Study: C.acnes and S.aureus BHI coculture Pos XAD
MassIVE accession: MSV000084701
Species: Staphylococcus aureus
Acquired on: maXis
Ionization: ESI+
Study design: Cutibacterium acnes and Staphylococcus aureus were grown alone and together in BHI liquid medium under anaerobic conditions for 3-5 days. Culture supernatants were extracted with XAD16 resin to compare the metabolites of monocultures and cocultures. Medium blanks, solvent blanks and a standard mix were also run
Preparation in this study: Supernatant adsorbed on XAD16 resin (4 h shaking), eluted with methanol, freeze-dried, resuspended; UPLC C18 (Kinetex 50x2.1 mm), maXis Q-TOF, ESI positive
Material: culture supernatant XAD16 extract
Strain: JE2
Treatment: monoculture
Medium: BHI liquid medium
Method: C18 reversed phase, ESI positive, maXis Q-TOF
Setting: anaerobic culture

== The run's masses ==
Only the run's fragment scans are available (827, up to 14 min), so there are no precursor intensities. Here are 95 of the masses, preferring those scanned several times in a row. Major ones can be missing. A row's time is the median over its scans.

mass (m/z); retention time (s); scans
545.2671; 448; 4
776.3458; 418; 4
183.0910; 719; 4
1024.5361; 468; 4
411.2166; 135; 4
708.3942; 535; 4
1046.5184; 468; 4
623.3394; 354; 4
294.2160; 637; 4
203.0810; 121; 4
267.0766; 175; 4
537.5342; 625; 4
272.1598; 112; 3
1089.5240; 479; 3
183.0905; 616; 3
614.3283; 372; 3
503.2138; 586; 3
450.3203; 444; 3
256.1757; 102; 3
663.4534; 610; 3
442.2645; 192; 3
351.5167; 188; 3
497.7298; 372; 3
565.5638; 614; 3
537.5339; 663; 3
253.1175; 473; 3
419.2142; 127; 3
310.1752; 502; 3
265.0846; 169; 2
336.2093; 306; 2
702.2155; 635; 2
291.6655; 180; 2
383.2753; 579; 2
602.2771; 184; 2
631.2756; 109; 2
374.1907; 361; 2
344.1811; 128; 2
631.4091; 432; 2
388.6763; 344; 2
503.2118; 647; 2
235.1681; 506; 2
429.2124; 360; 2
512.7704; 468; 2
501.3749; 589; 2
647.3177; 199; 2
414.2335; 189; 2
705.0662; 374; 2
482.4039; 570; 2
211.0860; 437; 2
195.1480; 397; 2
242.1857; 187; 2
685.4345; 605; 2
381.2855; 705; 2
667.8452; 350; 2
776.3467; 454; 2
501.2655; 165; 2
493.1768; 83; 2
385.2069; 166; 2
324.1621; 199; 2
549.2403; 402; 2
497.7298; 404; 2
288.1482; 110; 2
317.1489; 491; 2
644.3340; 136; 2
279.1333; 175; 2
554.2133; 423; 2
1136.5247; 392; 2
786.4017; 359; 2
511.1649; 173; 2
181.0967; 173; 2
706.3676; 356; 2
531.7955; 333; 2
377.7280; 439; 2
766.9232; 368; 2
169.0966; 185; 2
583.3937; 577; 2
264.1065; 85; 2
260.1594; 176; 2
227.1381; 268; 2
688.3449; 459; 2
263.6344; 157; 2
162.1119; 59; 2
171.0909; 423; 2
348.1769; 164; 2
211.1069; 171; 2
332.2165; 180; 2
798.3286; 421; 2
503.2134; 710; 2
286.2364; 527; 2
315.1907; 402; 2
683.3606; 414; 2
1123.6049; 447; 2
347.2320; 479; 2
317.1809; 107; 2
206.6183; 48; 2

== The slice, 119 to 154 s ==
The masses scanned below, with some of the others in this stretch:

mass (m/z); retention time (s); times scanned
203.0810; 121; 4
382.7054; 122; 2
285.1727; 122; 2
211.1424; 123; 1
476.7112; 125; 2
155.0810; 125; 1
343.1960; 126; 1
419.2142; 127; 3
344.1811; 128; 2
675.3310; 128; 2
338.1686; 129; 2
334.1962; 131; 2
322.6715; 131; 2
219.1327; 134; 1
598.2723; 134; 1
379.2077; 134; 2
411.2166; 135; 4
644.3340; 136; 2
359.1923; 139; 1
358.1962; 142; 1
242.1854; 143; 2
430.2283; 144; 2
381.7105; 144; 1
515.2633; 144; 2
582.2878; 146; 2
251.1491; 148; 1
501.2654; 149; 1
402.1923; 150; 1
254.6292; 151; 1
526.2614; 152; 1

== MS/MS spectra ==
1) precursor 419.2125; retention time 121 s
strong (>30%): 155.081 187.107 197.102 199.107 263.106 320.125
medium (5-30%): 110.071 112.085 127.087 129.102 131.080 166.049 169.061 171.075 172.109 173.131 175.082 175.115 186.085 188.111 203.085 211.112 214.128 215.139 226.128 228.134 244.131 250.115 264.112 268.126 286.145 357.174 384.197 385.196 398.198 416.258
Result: Low-mass fragments fit 171.075 C7H11N2O3+, 131.080 C5H11N2O2+, 129.102 C6H13N2O+.

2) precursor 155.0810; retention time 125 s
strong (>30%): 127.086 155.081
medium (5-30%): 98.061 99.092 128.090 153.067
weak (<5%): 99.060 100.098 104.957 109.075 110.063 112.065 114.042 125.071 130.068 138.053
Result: Tentatively Cyclo-prolylglycine, O=C1NCC(=O)N2CCCC12 or a related isomer (C7H10N2O2, [M+H]+). (p = 0.63). Class: Carboxylic acids and derivatives. This scan alone may not settle the call.
Annotated peaks:
- 155.081 = C7H11N2O2+ (precursor)
- 127.086 = C6H11N2O+ (loss of CO)
- 125.071 = C6H9N2O+ (loss of CH2O)
- 99.092 = C5H11N2+ (loss of C2O2)

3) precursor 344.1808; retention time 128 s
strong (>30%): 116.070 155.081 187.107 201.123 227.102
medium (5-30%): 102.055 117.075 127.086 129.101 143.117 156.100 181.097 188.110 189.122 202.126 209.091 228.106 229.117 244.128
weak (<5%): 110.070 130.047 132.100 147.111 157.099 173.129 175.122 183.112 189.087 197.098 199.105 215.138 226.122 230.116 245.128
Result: C15H26N3O6+; most likely C15H25N3O6 as [M+H]+. No structure assigned. (p = 0.70).
Annotated peaks:
- 245.128 = C14H17N2O2+
- 244.128 = C10H18N3O4+
- 230.116 = C14H16NO2+
- 229.117 = C10H17N2O4+
- 227.102 = C10H15N2O4+
- 209.091 = C10H13N2O3+
- 201.123 = C9H17N2O3+
- 189.122 = C8H17N2O3+
- 187.107 = C8H15N2O3+
- 183.112 = C9H15N2O2+
- 181.097 = C9H13N2O2+
- 155.081 = C7H11N2O2+
- 143.117 = C7H15N2O+
- 129.101 = C6H13N2O+
- 127.086 = C6H11N2O+
- 116.070 = C5H10NO2+
- 102.055 = C4H8NO2+

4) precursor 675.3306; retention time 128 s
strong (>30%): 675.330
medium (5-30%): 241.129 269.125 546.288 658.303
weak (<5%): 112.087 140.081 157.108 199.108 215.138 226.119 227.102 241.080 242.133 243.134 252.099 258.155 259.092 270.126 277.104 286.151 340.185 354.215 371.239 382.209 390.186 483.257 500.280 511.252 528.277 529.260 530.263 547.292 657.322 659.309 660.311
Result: C27H47N8O12+; most likely C27H46N8O12 as [M+H]+. No structure assigned. (p = 0.88). Class: Polypeptides.
Annotated peaks:
- 675.330 = C27H47N8O12+ (precursor)
- 659.309 = C27H45N7O12+•
- 658.303 = C27H44N7O12+ (loss of NH3)
- 286.151 = C11H20N5O4+
- 258.155 = C10H20N5O3+
- 252.099 = C12H10N7+
- 241.080 = C10H13N2O5+
- 215.138 = C10H19N2O3+
- 199.108 = C9H15N2O3+
- 157.108 = C6H13N4O+
- 140.081 = C6H10N3O+
- 112.087 = C5H10N3+
Chance of each structure for C27H46N8O12 [M+H]+:
- 0.16 CC(C)CC(NC(=O)C(CCC(=O)O)NC(=O)C(N)CCCN=C(N)N)C(=O)NC(CCC(=O)O)C(=O)NC(CCC(=O)O)C(=O)O
- 0.05 CCC(C)C(NC(=O)C(CCC(=O)O)NC(=O)C(N)CCCNC(=N)N)C(=O)NC(CCC(=O)O)C(=O)NC(CCC(=O)O)C(=O)O (in silico)
- 0.79 not listed

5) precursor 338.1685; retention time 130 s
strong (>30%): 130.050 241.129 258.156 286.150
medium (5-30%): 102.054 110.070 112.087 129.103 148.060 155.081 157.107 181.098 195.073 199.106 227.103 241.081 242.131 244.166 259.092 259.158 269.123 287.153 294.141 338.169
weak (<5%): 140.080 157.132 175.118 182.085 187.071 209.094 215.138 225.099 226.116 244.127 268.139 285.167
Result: Low-mass fragments fit 157.107 C6H13N4O+, 130.050 C5H8NO3+, 129.103 C6H13N2O+, 110.070 C5H8N3+, 102.054 C4H8NO2+.

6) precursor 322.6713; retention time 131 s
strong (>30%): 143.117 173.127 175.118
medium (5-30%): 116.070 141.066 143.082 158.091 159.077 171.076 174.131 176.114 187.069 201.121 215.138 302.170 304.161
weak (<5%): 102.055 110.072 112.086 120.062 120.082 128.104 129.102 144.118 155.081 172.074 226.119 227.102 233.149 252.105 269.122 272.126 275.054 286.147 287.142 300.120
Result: Low-mass fragments fit 116.070 C5H10NO2+.

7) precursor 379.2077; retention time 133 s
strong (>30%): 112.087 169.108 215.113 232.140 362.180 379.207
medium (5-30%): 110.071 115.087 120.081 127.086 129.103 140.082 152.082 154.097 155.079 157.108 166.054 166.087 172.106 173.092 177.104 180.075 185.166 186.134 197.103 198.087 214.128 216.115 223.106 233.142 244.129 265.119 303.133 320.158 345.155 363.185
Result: [M+H]+ of C17H26N6O4; probably Arg-Gly-Phe, NC(N)=NCCCC(N)C(=O)NCC(=O)NC(Cc1ccccc1)C(=O)O or a near isomer. (p = 0.72). Class: Polypeptides.
Annotated peaks:
- 379.207 = C17H27N6O4+ (precursor)
- 362.180 = C17H24N5O4+ (loss of NH3)
- 320.158 = C16H22N3O4+ (loss of CH5N3)
- 265.119 = C14H13N6+
- 244.129 = C10H18N3O4+
- 232.140 = C8H18N5O3+
- 223.106 = C11H15N2O3+
- 215.113 = C8H15N4O3+
- 214.128 = C8H16N5O2+
- 198.087 = C8H12N3O3+
- 197.103 = C8H13N4O2+
- 186.134 = C7H16N5O+
- 180.075 = C8H10N3O2+
- 173.092 = C7H13N2O3+
- 172.106 = C7H14N3O2+
- 169.108 = C7H13N4O+
- 166.087 = C9H12NO2+
- 157.108 = C6H13N4O+
- 155.079 = C5H9N5O+•
- 154.097 = C7H12N3O+
- 152.082 = C7H10N3O+
- 140.082 = C6H10N3O+
- 127.086 = C6H11N2O+
- 120.081 = C8H10N+
- 115.087 = C5H11N2O+
- 112.087 = C5H10N3+
- 110.071 = C5H8N3+

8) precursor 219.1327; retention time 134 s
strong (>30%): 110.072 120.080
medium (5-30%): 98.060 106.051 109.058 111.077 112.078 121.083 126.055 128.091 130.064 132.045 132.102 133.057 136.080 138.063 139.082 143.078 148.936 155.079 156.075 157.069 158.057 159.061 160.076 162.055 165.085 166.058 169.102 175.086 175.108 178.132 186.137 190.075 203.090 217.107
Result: Ion formula probably C9H19N2O4+. This spectrum alone may not be enough to confirm it. (p = 0.69).
Annotated peaks:
- 175.108 = C7H15N2O3+ (loss of C2H4O)
- 132.102 = C6H14NO2+ (loss of C3H5NO2)
- 130.064 = C9H8N+
- 126.055 = C6H8NO2+
- 120.080 = C8H10N+
- 98.060 = C5H8NO+

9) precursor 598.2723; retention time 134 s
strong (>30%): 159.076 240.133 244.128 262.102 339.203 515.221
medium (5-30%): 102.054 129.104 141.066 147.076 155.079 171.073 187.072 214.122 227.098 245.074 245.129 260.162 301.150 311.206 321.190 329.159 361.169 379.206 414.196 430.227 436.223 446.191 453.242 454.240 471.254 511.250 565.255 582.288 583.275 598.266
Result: Low-mass fragments fit 159.076 C6H11N2O3+, 147.076 C5H11N2O3+, 102.054 C4H8NO2+.

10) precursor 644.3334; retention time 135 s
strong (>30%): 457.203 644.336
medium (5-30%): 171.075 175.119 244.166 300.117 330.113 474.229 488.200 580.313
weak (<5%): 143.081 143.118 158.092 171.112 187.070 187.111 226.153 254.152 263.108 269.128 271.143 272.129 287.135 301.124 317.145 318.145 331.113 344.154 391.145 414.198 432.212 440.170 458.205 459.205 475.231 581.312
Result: C26H46N9O10+; most likely C26H45N9O10 as [M+H]+. No structure assigned. (p = 0.80).
Annotated peaks:
- 644.336 = C26H46N9O10+ (precursor)
- 580.313 = C22H44N8O10+•
- 414.198 = C17H28N5O7+
- 391.145 = C14H23N4O9+
- 271.143 = C16H19N2O2+
- 269.128 = C16H17N2O2+
- 263.108 = C7H15N6O5+
- 226.153 = C11H20N3O2+
- 187.111 = C13H15O+
- 187.070 = C7H11N2O4+
- 175.119 = C6H15N4O2+
- 171.112 = C8H15N2O2+
- 171.075 = C5H9N5O2+•
- 158.092 = C6H12N3O2+
- 143.118 = C7H15N2O+
- 143.081 = C6H11N2O2+

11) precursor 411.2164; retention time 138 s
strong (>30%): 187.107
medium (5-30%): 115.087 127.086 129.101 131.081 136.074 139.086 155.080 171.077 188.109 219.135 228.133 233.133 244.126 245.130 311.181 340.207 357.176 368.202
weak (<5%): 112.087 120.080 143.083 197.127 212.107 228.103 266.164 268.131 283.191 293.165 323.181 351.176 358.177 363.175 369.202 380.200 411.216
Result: Low-mass fragments fit 131.081 C5H11N2O2+, 115.087 C5H11N2O+.

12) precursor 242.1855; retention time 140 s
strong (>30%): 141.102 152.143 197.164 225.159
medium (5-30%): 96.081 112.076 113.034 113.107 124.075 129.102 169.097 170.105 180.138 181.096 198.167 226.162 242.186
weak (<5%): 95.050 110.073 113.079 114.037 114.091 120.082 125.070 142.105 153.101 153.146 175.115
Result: C12H24N3O2+; most likely C12H23N3O2 as [M+H]+. No structure assigned. (p = 0.85).
Annotated peaks:
- 242.186 = C12H24N3O2+ (precursor)
- 225.159 = C12H21N2O2+ (loss of NH3)
- 197.164 = C11H21N2O+ (loss of CH3NO)
- 180.138 = C11H18NO+ (loss of CH6N2O)
- 169.097 = C8H13N2O2+ (loss of C4H11N)
- 152.143 = C10H18N+ (loss of C2H6N2O2)
- 141.102 = C7H13N2O+
- 129.102 = C6H13N2O+
- 125.070 = C6H9N2O+
- 124.075 = C7H10NO+
- 113.107 = C6H13N2+
- 113.034 = C4H5N2O2+
- 112.076 = C6H10NO+
- 96.081 = C6H10N+
Chance of each structure for C12H23N3O2 [M+H]+:
- 0.25 3-(4-aminobutyl)-6-(2-methylpropyl)piperazine-2,5-dione, CC(C)CC1NC(=O)C(CCCCN)NC1=O
- 0.06 3-(4-aminobutyl)-6-[(2S)-butan-2-yl]piperazine-2,5-dione, CCC(C)C1NC(=O)C(CCCCN)NC1=O (in silico)
- 0.69 not listed

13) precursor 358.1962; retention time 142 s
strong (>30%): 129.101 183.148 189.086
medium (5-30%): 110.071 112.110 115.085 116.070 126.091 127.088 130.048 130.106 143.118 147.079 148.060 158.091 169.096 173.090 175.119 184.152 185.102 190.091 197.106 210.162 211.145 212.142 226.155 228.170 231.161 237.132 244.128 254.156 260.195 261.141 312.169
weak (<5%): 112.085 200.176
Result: Tentatively Pro-Ile-Glu, CCC(C)C(NC(=O)C1CCCN1)C(=O)NC(CCC(=O)O)C(=O)O or a related isomer (C16H27N3O6, [M+H]+). (p = 0.50).
Annotated peaks:
- 260.195 = C12H26N3O3+ (loss of C4H2O3)
- 244.128 = C10H18N3O4+
- 237.132 = C10H21O6+
- 228.170 = C11H22N3O2+
- 212.142 = C15H18N+
- 200.176 = C10H22N3O+
- 197.106 = C13H13N2+
- 189.086 = C7H13N2O4+
- 183.148 = C10H19N2O+
- 169.096 = C8H13N2O2+
- 158.091 = C6H12N3O2+
- 148.060 = C5H10NO4+
- 147.079 = C10H11O+
- 143.118 = C7H15N2O+
- 130.048 = C5H8NO3+
- 129.101 = C6H13N2O+
- 126.091 = C7H12NO+
- 116.070 = C5H10NO2+
- 115.085 = C5H11N2O+
- 110.071 = C5H8N3+

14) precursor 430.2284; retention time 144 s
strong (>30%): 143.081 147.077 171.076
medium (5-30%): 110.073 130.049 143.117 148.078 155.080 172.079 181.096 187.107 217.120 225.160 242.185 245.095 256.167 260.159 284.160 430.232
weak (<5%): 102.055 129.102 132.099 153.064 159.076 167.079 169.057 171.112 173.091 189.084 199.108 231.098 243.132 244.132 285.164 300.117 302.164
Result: C18H32N5O7+; most likely C18H31N5O7 as [M+H]+. No structure assigned. (p = 0.95).
Annotated peaks:
- 430.232 = C18H32N5O7+ (precursor)
- 284.160 = C13H22N3O4+
- 260.159 = C11H22N3O4+
- 243.132 = C11H19N2O4+
- 242.185 = C12H24N3O2+
- 231.098 = C9H15N2O5+
- 225.160 = C12H21N2O2+
- 187.107 = C8H15N2O3+
- 181.096 = C9H13N2O2+
- 171.076 = C7H11N2O3+
- 143.117 = C7H15N2O+
- 143.081 = C6H11N2O2+
- 130.049 = C5H8NO3+

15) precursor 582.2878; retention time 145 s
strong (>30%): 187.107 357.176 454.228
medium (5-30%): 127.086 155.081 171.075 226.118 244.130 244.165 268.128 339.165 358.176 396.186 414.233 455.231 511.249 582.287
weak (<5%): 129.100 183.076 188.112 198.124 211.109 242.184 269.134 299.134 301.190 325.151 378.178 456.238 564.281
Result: C25H40N7O9+; most likely C25H39N7O9 as [M+H]+. No structure assigned. (p = 0.76).
Annotated peaks:
- 582.287 = C25H40N7O9+ (precursor)
- 511.249 = C22H35N6O8+ (loss of C3H5NO)
- 454.228 = C20H32N5O7+
- 414.233 = C18H32N5O6+
- 396.186 = C17H26N5O6+
- 358.176 = C19H24N3O4+
- 357.176 = C15H25N4O6+
- 244.165 = C11H22N3O3+
- 244.130 = C11H14N7+
- 226.118 = C10H16N3O3+
- 187.107 = C8H15N2O3+
- 183.076 = C8H11N2O3+
- 171.075 = C7H11N2O3+
- 155.081 = C7H11N2O2+
- 127.086 = C6H11N2O+
Chance of each structure for C25H39N7O9 [M+H]+:
- 0.16 CC(N)C(=O)NCC(=O)N1CCCC1C(=O)N1CC(O)CC1C(=O)NCC(=O)N1CCCC1C(=O)NC(C)C(=O)O (in silico)
- 0.84 not listed

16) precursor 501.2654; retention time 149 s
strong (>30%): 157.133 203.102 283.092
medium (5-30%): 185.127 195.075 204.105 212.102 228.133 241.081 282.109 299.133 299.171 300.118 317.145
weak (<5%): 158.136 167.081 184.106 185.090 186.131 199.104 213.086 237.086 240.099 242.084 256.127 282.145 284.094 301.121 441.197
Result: C21H37N6O8+; most likely C21H36N6O8 as [M+H]+. No structure assigned. (p = 0.99). Class: Polypeptides.
Annotated peaks:
- 317.145 = C12H21N4O6+
- 300.118 = C12H18N3O6+
- 299.171 = C13H23N4O4+
- 299.133 = C12H19N4O5+
- 283.092 = C12H15N2O6+
- 282.145 = C13H20N3O4+
- 228.133 = C10H18N3O3+
- 212.102 = C9H14N3O3+
- 203.102 = C8H15N2O4+
- 195.075 = C9H11N2O3+
- 185.127 = C9H17N2O2+
- 157.133 = C8H17N2O+
Chance of each structure for C21H36N6O8 [M+H]+:
- 0.07 CC(C)CC(NC(=O)C(C)N)C(=O)NC(CC(N)=O)C(=O)N1CCCC1C(=O)NC(CO)C(=O)O (in silico)
- 0.04 CCC(C)C(NC(=O)C(C)N)C(=O)NC(CC(N)=O)C(=O)N1CCCC1C(=O)NC(CO)C(=O)O (in silico)
- 0.89 not listed

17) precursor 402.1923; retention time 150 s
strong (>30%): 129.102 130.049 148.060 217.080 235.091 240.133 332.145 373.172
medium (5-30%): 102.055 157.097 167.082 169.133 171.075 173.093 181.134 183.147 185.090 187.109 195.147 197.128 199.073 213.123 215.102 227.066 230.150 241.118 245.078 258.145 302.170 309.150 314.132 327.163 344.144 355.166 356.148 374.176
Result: Low-mass fragments fit 169.133 C9H17N2O+, 130.049 C5H8NO3+, 102.055 C4H8NO2+.

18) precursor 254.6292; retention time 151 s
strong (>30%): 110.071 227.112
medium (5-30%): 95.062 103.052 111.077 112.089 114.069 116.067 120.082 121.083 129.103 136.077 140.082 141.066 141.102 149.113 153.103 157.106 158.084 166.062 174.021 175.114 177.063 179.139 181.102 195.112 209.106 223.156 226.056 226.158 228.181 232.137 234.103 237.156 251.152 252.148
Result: Not annotated.

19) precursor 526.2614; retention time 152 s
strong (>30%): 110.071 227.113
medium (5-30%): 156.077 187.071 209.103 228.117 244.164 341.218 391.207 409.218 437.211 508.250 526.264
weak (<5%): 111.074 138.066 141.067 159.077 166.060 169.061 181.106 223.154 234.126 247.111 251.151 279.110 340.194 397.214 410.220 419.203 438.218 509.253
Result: Tentatively CC(C)CC(NC(=O)CNC(=O)C(N)CCC(=O)O)C(=O)NC(Cc1cnc[nH]1)C(=O)NC(C)C(=O)O or a related isomer (C22H35N7O8, [M+H]+). (p = 0.52). Class: Polypeptides.
Annotated peaks:
- 526.264 = C22H36N7O8+ (precursor)
- 508.250 = C22H34N7O7+ (loss of H2O)
- 437.211 = C19H29N6O6+ (loss of C3H7NO2)
- 409.218 = C18H29N6O5+
- 244.164 = C11H22N3O3+
- 227.113 = C9H15N4O3+
- 209.103 = C9H13N4O2+
- 181.106 = C7H17O5+
- 110.071 = C5H8N3+
Chance of each structure for C22H35N7O8 [M+H]+:
- 0.24 CC(C)CC(NC(=O)CNC(=O)C(N)CCC(=O)O)C(=O)NC(Cc1cnc[nH]1)C(=O)NC(C)C(=O)O
- 0.03 CCC(C)C(NC(=O)CNC(=O)C(N)CCC(=O)O)C(=O)NC(Cc1cnc[nH]1)C(=O)NC(C)C(=O)O (in silico)
- 0.73 not listed

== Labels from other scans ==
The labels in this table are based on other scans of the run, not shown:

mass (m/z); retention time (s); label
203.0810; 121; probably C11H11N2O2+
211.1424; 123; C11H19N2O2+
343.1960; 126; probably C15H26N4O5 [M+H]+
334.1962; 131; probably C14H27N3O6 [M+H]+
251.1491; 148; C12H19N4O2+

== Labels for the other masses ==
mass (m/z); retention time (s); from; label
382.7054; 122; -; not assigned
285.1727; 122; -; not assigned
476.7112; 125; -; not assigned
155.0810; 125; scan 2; tentatively Cyclo-prolylglycine or an isomer, C7H10N2O2 [M+H]+
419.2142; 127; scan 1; not assigned
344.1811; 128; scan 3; probably C15H25N3O6 [M+H]+
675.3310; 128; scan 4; probably C27H46N8O12 [M+H]+
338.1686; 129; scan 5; not assigned
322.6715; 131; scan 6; not assigned
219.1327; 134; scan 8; tentatively C9H19N2O4+
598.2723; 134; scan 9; not assigned
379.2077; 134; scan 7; likely Arg-Gly-Phe or an isomer, C17H26N6O4 [M+H]+
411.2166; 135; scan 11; not assigned
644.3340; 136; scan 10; probably C26H45N9O10 [M+H]+
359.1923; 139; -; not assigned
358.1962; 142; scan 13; tentatively Pro-Ile-Glu or an isomer, C16H27N3O6 [M+H]+
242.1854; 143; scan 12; probably C12H23N3O2 [M+H]+
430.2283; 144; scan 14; probably C18H31N5O7 [M+H]+
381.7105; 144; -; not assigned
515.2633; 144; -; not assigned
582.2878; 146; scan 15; probably C25H39N7O9 [M+H]+
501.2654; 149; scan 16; probably C21H36N6O8 [M+H]+
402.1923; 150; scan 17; not assigned
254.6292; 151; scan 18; not assigned
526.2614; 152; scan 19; tentatively CC(C)CC(NC(=O)CNC(=O)C(N)CCC(=O)O)C(=O)NC(Cc1cnc[nH]1)C(=O)NC(C)C(=O)O or an isomer, C22H35N7O8 [M+H]+